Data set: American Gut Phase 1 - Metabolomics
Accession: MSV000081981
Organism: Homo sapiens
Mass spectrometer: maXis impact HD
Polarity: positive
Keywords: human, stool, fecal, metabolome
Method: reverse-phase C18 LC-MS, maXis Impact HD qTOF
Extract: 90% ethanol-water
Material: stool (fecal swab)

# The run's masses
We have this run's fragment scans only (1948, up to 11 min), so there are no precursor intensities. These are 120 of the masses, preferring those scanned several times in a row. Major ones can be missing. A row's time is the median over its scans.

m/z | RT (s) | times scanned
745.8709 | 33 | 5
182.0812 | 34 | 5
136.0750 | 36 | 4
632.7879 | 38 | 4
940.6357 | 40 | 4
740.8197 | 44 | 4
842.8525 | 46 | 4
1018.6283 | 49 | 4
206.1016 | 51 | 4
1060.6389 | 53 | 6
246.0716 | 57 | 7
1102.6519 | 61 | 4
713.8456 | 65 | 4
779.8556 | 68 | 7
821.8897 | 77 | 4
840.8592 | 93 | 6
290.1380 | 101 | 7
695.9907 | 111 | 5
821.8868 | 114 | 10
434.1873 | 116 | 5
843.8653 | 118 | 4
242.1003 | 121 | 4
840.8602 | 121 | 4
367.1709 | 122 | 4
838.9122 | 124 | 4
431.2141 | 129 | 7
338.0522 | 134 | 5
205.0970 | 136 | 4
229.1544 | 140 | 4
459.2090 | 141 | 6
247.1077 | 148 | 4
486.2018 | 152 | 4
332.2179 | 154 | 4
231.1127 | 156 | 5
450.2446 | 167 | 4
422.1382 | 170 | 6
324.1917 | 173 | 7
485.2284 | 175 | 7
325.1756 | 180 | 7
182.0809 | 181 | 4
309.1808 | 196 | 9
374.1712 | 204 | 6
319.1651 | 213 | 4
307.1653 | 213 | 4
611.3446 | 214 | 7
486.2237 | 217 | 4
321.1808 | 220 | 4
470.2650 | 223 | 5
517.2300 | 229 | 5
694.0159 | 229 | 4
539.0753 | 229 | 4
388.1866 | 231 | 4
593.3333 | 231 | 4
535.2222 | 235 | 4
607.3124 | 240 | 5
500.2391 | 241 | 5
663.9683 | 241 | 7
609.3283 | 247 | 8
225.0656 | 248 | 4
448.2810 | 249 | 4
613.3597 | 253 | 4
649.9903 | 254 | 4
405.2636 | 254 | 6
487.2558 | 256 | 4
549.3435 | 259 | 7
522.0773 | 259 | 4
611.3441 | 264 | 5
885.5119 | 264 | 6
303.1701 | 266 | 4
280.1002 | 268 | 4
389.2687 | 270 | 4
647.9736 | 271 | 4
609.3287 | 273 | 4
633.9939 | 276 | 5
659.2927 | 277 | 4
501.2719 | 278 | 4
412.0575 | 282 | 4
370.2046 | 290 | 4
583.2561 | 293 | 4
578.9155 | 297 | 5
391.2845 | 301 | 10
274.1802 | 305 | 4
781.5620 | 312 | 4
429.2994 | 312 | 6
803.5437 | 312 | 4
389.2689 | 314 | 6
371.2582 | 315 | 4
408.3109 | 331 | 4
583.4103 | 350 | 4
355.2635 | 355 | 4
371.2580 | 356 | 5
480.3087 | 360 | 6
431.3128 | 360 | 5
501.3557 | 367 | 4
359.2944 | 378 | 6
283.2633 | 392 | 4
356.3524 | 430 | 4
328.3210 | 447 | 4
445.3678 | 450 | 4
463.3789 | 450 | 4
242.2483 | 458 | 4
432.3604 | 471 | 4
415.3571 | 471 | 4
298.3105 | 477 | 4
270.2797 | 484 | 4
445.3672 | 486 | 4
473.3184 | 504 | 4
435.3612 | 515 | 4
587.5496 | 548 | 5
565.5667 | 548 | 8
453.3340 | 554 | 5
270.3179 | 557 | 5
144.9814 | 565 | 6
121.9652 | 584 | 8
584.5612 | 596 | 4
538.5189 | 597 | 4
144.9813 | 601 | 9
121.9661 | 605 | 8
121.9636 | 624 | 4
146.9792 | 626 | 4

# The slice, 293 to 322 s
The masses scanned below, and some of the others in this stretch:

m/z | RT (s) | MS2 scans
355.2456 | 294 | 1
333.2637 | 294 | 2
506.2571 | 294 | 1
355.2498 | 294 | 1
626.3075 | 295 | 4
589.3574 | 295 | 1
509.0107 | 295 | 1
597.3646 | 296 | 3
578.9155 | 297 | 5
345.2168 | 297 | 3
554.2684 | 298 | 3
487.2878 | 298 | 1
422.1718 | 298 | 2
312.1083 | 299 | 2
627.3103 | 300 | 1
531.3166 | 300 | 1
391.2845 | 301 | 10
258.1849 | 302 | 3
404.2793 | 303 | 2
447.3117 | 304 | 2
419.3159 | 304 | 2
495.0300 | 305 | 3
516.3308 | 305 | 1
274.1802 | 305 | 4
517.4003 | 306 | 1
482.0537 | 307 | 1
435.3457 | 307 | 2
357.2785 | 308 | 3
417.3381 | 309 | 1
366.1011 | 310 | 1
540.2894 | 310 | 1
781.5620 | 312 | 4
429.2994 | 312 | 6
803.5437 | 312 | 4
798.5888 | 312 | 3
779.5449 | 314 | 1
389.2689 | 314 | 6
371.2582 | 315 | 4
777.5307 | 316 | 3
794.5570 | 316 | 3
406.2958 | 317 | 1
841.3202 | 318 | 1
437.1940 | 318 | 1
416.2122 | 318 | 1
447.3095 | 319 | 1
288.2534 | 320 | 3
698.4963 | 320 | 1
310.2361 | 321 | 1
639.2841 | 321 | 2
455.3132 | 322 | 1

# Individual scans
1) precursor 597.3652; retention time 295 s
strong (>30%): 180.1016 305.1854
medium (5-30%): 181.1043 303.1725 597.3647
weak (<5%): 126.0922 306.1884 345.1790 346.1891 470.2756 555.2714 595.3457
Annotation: Tentatively Stercobilinogen, CCC1C(=O)NC(Cc2[nH]c(Cc3[nH]c(CC4NC(=O)C(C)C4CC)c(C)c3CCC(=O)O)c(CCC(=O)O)c2C)C1C (C33H48N4O6, [M+H]+). (p = 0.54). Class: Tetrapyrroles and derivatives.
Peak formulas, by exact mass:
- m/z 180.1016 C10H14NO2+
- m/z 303.1725 C22H23O+
- m/z 305.1854 C17H25N2O3+
- m/z 597.3647 C33H49N4O6+ (precursor)
Possible structures for C33H48N4O6 [M+H]+ (probability):
- 0.54 Stercobilinogen, CCC1C(=O)NC(Cc2[nH]c(Cc3[nH]c(CC4NC(=O)C(C)C4CC)c(C)c3CCC(=O)O)c(CCC(=O)O)c2C)C1C
- 0.46 none of these

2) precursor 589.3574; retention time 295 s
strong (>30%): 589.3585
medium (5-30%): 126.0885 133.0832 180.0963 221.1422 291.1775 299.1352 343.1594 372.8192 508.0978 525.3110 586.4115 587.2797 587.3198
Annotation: No confident formula. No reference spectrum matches.

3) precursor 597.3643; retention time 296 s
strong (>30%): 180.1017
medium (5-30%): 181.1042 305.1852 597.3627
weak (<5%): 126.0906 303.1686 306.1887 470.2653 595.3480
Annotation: [M+H]+ of C33H48N4O6, probably Stercobilinogen, CCC1C(=O)NC(Cc2[nH]c(Cc3[nH]c(CC4NC(=O)C(C)C4CC)c(C)c3CCC(=O)O)c(CCC(=O)O)c2C)C1C. (p = 0.72).
Peak formulas, by exact mass:
- m/z 180.1017 C10H14NO2+
- m/z 305.1852 C17H25N2O3+
- m/z 597.3627 C33H49N4O6+ (precursor)
Possible structures for C33H48N4O6 [M+H]+ (probability):
- 0.72 Stercobilinogen, CCC1C(=O)NC(Cc2[nH]c(Cc3[nH]c(CC4NC(=O)C(C)C4CC)c(C)c3CCC(=O)O)c(CCC(=O)O)c2C)C1C
- 0.28 none of these

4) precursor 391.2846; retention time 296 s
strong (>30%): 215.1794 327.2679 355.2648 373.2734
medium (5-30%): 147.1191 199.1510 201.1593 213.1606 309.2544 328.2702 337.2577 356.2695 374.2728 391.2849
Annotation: The ion is C24H39O4+. A better scan would help confirm this.

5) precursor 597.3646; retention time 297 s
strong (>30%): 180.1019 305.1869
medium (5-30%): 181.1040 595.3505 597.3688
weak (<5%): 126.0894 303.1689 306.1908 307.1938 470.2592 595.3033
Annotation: [M+H]+ of C33H48N4O6, probably Stercobilinogen, CCC1C(=O)NC(Cc2[nH]c(Cc3[nH]c(CC4NC(=O)C(C)C4CC)c(C)c3CCC(=O)O)c(CCC(=O)O)c2C)C1C. (p = 0.72).
Peak formulas, by exact mass:
- m/z 180.1019 C10H14NO2+
- m/z 305.1869 C20H23N3+•
- m/z 597.3688 C33H49N4O6+ (precursor)
Possible structures for C33H48N4O6 [M+H]+ (probability):
- 0.72 Stercobilinogen, CCC1C(=O)NC(Cc2[nH]c(Cc3[nH]c(CC4NC(=O)C(C)C4CC)c(C)c3CCC(=O)O)c(CCC(=O)O)c2C)C1C
- 0.28 none of these

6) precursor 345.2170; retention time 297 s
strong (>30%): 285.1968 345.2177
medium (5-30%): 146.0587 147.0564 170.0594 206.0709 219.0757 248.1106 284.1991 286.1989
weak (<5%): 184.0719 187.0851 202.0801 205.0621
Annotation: Ion formula probably C20H29N2O3+. A better scan would help confirm this.

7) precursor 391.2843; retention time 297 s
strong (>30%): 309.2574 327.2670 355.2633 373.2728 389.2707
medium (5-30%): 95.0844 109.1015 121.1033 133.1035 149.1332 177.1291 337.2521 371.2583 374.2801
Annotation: Tentatively 12-Ketolithocholic acid, CC(CCC(=O)O)C1CCC2C3CCC4CC(O)CCC4(C)C3CC(=O)C12C or a related isomer (C24H38O4, [M+H]+). (p = 0.51).
Peak formulas, by exact mass:
- m/z 95.0844 C7H11+
- m/z 109.1015 C8H13+
- m/z 309.2574 C23H33+
- m/z 327.2670 C23H35O+
- m/z 337.2521 C24H33O+
- m/z 355.2633 C24H35O2+
- m/z 373.2728 C24H37O3+
- m/z 374.2801 C24H38O3+•
Possible structures for C24H38O4 [M+H]+ (probability):
- 0.16 12-Ketolithocholic acid, CC(CCC(=O)O)C1CCC2C3CCC4CC(O)CCC4(C)C3CC(=O)C12C
- 0.05 3beta-Hydroxy-11-oxo-5beta-cholan-24-oic Acid, CC(CCC(=O)O)C1CCC2C3CCC4CC(O)CCC4(C)C3C(=O)CC12C
- 0.04 3a,7k-chenodeoxy-cholic-acid, CC(CCC(=O)O)C1CCC2C3C(=O)CC4CC(O)CCC4(C)C3CCC12C
- 0.75 none of these

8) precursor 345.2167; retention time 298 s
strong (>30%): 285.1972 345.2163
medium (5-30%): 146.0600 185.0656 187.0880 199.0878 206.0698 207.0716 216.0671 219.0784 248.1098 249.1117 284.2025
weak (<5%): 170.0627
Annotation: The ion is C20H29N2O3+. A better scan would help confirm this.

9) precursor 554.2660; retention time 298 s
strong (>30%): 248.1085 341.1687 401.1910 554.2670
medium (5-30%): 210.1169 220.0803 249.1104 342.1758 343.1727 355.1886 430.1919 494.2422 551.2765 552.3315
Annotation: Losses from the precursor: C2H4O2 to 494.2422. No confident formula. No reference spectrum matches.

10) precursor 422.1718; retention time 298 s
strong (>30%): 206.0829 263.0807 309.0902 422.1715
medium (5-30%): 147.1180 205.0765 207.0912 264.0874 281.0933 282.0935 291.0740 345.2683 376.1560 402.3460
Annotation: The ion is C23H24N3O5+. (p = 0.95).
Peak formulas, by exact mass:
- m/z 206.0829 C14H10N2+•
- m/z 207.0912 C14H11N2+
- m/z 263.0807 C16H11N2O2+
- m/z 264.0874 C16H12N2O2+•
- m/z 309.0902 C22H13O2+
- m/z 422.1715 C23H24N3O5+ (precursor)

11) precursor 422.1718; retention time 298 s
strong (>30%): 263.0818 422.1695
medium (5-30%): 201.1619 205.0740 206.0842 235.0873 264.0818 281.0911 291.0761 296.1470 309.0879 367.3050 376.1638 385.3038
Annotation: C23H24N3O5+; most likely C23H23N3O5 as [M+H]+. No structure assigned. (p = 0.79).
Peak formulas, by exact mass:
- m/z 206.0842 C14H10N2+•
- m/z 263.0818 C16H11N2O2+
- m/z 281.0911 C16H13N2O3+
- m/z 291.0761 C17H11N2O3+
- m/z 309.0879 C20H11N3O+•
- m/z 376.1638 C22H22N3O3+
- m/z 422.1695 C23H24N3O5+ (precursor)

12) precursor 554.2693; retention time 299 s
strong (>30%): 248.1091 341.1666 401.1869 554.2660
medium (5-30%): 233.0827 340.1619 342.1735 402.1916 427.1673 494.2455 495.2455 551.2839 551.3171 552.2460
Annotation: Losses from the precursor: C2H4O2 to 494.2455. No confident formula. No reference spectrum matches.

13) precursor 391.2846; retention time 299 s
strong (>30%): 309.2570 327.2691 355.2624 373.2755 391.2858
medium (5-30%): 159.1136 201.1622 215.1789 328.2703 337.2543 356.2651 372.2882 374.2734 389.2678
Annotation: The ion is C24H39O4+. A better scan would help confirm this.

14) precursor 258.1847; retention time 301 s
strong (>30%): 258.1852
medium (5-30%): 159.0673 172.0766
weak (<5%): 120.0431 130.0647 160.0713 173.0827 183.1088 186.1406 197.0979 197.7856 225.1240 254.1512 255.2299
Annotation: The ion is C17H24NO+. A better scan would help confirm this.

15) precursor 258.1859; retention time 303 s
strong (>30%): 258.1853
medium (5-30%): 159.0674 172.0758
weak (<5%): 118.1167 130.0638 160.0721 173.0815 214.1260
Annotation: Tentatively 2-n-octyl-4-hydroxyquinoline, CCCCCCCCc1cc(=O)c2ccccc2[nH]1 (C17H23NO, [M+H]+). (p = 0.62). Class: Quinolines and derivatives.
Peak formulas, by exact mass:
- m/z 159.0674 C10H9NO+•
- m/z 172.0758 C11H10NO+
- m/z 258.1853 C17H24NO+ (precursor)
Possible structures for C17H23NO [M+H]+ (probability):
- 0.62 2-n-octyl-4-hydroxyquinoline, CCCCCCCCc1cc(=O)c2ccccc2[nH]1
- 0.05 2-(6-methylheptyl)-1H-quinolin-4-one, CC(C)CCCCCc1cc(=O)c2ccccc2[nH]1
- 0.04 2-(4-methylheptyl)-1H-quinolin-4-one, CCCC(C)CCCc1cc(=O)c2ccccc2[nH]1
- 0.29 none of these

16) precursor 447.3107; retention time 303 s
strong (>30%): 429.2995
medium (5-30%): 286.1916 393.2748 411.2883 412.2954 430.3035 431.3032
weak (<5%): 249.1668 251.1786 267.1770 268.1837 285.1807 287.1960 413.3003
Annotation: The ion is C27H43O5+. A better scan would help confirm this. (p = 0.91).
Peak formulas, by exact mass:
- m/z 411.2883 C27H39O3+
- m/z 429.2995 C27H41O4+
Possible structures for C27H42O5 [M+H]+ (probability):
- 0.12 CC(CCC(=O)O)C1CCC2(C)C3C(=O)CC4C(C)(C)C(O)CCC4(C)C3C(=O)CC12C
- 0.09 CC1CCC2(OC1)OC1CC3C4CCC5CC(O)CCC5(C)C4C(=O)C(O)C3(C)C1C2C
- 0.79 none of these

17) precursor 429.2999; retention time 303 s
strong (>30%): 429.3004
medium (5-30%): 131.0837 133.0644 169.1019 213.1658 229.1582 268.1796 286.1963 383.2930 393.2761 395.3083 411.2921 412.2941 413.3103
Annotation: The ion is C27H41O4+.

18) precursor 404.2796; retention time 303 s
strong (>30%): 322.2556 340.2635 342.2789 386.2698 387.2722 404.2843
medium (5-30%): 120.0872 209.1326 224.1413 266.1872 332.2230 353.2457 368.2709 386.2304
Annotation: Losses from the precursor: CH2O2 + H2O to 340.2635. No confident formula. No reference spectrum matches.

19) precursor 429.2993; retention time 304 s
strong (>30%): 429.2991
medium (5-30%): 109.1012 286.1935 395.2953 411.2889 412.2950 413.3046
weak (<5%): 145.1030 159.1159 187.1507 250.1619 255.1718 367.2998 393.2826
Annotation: The ion is C27H41O4+.

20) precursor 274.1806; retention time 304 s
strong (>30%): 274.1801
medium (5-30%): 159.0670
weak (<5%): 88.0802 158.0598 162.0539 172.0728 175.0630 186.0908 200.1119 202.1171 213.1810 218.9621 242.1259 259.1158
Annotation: C17H24NO2+; most likely C17H23NO2 as [M+H]+. No structure assigned.

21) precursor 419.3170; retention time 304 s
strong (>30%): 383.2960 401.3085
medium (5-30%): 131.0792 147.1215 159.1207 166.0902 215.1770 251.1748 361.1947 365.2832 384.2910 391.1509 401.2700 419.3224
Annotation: The ion is C26H43O4+. A better scan would help confirm this. Much of the strong signal is not assigned to this ion.

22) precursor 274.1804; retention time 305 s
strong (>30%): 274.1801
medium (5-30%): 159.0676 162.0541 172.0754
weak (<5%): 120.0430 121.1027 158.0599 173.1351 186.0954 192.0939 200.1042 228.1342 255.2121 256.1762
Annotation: C17H24NO2+; most likely C17H23NO2 as [M+H]+. No structure assigned. (p = 0.88). Class: Quinolines and derivatives.
Peak formulas, by exact mass:
- m/z 158.0599 C10H8NO+
- m/z 159.0676 C10H9NO+•
- m/z 162.0541 C9H8NO2+
- m/z 172.0754 C11H10NO+
- m/z 274.1801 C17H24NO2+ (precursor)
Possible structures for C17H23NO2 [M+H]+ (probability):
- 0.31 2-(8-hydroxyoctyl)-1H-quinolin-4-one, O=c1cc(CCCCCCCCO)[nH]c2ccccc12
- 0.08 2-heptyl-1-methoxy-4(1H)-quinolinone, CCCCCCCc1cc(=O)c2ccccc2n1OC
- 0.61 none of these

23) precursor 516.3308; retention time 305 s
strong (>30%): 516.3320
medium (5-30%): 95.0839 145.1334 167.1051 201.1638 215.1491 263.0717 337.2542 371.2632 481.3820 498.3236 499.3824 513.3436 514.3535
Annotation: By mass alone: 145.1334 C7H17N2O+. No confident formula. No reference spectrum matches.

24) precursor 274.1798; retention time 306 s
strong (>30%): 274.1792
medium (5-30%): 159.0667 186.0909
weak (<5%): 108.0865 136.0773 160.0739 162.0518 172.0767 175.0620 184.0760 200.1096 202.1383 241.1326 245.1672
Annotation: C17H24NO2+; most likely C17H23NO2 as [M+H]+. No structure assigned.

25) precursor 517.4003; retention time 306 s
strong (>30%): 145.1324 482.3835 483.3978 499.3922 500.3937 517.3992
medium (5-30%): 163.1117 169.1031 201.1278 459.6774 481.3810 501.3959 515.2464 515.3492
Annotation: Ion formula probably C31H53N2O4+.

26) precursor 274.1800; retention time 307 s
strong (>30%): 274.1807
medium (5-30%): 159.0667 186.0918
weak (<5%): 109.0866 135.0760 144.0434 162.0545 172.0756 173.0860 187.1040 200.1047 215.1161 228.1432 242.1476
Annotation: C17H24NO2+; most likely C17H23NO2 as [M+H]+. No structure assigned. (p = 0.92). Class: Quinolines and derivatives.
Peak formulas, by exact mass:
- m/z 144.0434 C9H6NO+
- m/z 159.0667 C10H9NO+•
- m/z 162.0545 C9H8NO2+
- m/z 172.0756 C11H10NO+
- m/z 186.0918 C12H12NO+
- m/z 274.1807 C17H24NO2+ (precursor)
Possible structures for C17H23NO2 [M+H]+ (probability):
- 0.20 2-(8-hydroxyoctyl)-1H-quinolin-4-one, O=c1cc(CCCCCCCCO)[nH]c2ccccc12
- 0.09 2-heptyl-1-methoxy-4(1H)-quinolinone, CCCCCCCc1cc(=O)c2ccccc2n1OC
- 0.04 2-n-octyl-4-hydroxyquinoline N-oxide, CCCCCCCCc1cc(O)c2ccccc2[n+]1[O-]
- 0.67 none of these

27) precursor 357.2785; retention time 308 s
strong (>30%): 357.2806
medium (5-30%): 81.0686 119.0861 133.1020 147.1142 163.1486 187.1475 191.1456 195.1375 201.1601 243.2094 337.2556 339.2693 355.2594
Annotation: No confident formula. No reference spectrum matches.

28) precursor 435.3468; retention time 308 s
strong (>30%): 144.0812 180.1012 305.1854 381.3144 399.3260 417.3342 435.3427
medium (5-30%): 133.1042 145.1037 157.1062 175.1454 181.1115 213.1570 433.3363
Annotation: Losses from the precursor: H2O to 417.3342, 2 H2O to 399.3260, 3 H2O to 381.3144. No confident formula. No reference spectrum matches.

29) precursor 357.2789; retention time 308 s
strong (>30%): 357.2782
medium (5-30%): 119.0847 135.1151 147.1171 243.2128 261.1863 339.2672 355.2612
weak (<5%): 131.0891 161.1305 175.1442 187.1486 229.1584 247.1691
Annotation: The ion is C24H37O2+.

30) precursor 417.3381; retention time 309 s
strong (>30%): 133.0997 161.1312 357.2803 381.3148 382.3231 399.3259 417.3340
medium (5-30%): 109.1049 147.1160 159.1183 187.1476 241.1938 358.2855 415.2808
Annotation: The ion is C27H45O3+. A better scan would help confirm this.

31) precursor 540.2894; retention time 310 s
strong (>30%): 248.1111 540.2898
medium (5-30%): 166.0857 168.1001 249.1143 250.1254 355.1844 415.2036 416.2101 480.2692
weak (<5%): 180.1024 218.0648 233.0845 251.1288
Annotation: No confident formula. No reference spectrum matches.

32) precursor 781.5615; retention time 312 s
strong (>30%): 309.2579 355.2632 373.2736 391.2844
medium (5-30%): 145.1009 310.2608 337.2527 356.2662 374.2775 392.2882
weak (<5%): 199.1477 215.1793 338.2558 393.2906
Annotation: The ion is C48H77O8+. (p = 1.00). Class: Steroids and steroid derivatives.
Peak formulas, by exact mass:
- m/z 145.1009 C11H13+
- m/z 215.1793 C16H23+
- m/z 309.2579 C23H33+
- m/z 337.2527 C24H33O+
- m/z 355.2632 C24H35O2+
- m/z 373.2736 C24H37O3+
- m/z 391.2844 C24H39O4+

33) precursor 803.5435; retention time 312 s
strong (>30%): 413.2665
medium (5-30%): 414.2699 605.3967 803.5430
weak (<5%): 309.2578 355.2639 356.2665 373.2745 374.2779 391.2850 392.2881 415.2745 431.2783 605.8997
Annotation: The ion is C48H76NaO8+. (p = 1.00). Class: Steroids and steroid derivatives.
Peak formulas, by exact mass:
- m/z 391.2850 C24H39O4+
- m/z 803.5430 C48H76NaO8+ (precursor)

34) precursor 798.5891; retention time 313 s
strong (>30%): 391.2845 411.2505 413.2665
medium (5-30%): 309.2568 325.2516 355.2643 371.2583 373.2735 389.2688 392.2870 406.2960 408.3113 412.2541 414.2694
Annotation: Ion formula probably C48H80NO8+. This ion alone may not settle the call. (p = 0.77).
Peak formulas, by exact mass:
- m/z 309.2568 C23H33+
- m/z 325.2516 C23H33O+
- m/z 371.2583 C24H35O3+
- m/z 373.2735 C24H37O3+
- m/z 389.2688 C24H37O4+
- m/z 391.2845 C24H39O4+
- m/z 408.3113 C24H42NO4+
- m/z 411.2505 C26H35O4+
- m/z 413.2665 C26H37O4+

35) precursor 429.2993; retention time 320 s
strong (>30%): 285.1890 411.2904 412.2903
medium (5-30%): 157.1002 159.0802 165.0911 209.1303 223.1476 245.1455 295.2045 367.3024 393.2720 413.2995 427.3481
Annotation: The ion is C27H41O4+.

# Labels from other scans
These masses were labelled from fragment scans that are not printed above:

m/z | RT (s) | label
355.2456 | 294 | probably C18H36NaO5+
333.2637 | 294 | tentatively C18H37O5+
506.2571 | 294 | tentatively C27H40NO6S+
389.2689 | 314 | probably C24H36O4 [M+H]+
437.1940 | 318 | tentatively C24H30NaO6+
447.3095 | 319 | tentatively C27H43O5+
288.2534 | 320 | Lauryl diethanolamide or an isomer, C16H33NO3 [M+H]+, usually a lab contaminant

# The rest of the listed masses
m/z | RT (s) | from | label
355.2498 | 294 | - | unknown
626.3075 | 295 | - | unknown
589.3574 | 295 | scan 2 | unknown
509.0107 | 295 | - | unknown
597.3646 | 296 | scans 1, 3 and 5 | likely Stercobilinogen, C33H48N4O6 [M+H]+
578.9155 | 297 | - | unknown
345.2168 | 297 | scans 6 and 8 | tentatively C20H29N2O3+
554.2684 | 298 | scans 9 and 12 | unknown
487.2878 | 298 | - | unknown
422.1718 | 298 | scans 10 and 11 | probably C23H23N3O5 [M+H]+
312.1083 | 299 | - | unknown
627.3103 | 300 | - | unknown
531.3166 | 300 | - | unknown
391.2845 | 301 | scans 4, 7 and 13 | tentatively 12-Ketolithocholic acid or an isomer, C24H38O4 [M+H]+
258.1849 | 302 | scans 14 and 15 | tentatively 2-n-octyl-4-hydroxyquinoline, C17H23NO [M+H]+
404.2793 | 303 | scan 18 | unknown
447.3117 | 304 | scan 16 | probably C27H43O5+
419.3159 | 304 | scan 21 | probably C26H43O4+ (the spectrum may be mixed)
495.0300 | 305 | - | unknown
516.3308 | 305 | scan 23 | unknown
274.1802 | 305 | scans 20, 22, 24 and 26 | probably C17H23NO2 [M+H]+
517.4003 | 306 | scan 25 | tentatively C31H53N2O4+
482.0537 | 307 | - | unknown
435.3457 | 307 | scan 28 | unknown
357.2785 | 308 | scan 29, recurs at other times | probably C24H37O2+ (perhaps background, or a peak's tail)
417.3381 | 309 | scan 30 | probably C27H45O3+
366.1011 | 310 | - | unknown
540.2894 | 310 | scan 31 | unknown
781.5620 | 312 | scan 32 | C48H77O8+
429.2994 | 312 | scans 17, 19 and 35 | probably C27H41O4+
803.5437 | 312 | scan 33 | C48H76NaO8+
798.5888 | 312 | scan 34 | tentatively C48H80NO8+
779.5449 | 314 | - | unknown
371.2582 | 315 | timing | probably [M+H-H2O]+ of the molecule that gives 389.2689 (C24H36O4)
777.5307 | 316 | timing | probably [2M+H]+ of the molecule that gives 389.2689 (C24H36O4)
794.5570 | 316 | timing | probably [2M+NH4]+ of the molecule that gives 389.2689 (C24H36O4)
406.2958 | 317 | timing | probably [M+NH4]+ of the molecule that gives 389.2689 (C24H36O4)
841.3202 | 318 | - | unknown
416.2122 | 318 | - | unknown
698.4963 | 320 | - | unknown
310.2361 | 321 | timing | probably [M+Na]+ of the molecule that gives 288.2534 (Lauryl diethanolamide or an isomer), usually a lab contaminant
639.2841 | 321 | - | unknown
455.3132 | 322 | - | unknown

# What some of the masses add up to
- At 314 s, 5 masses probably come from one molecule, C24H36O4: 389.2689 [M+H]+, 406.2958 [M+NH4]+, 371.2582 [M+H-H2O]+, 777.5307 [2M+H]+ and 794.5570 [2M+NH4]+.
- At 320 s, 2 masses probably come from one molecule, Lauryl diethanolamide or an isomer (C16H33NO3), usually a lab contaminant: 288.2534 [M+H]+ and 310.2361 [M+Na]+.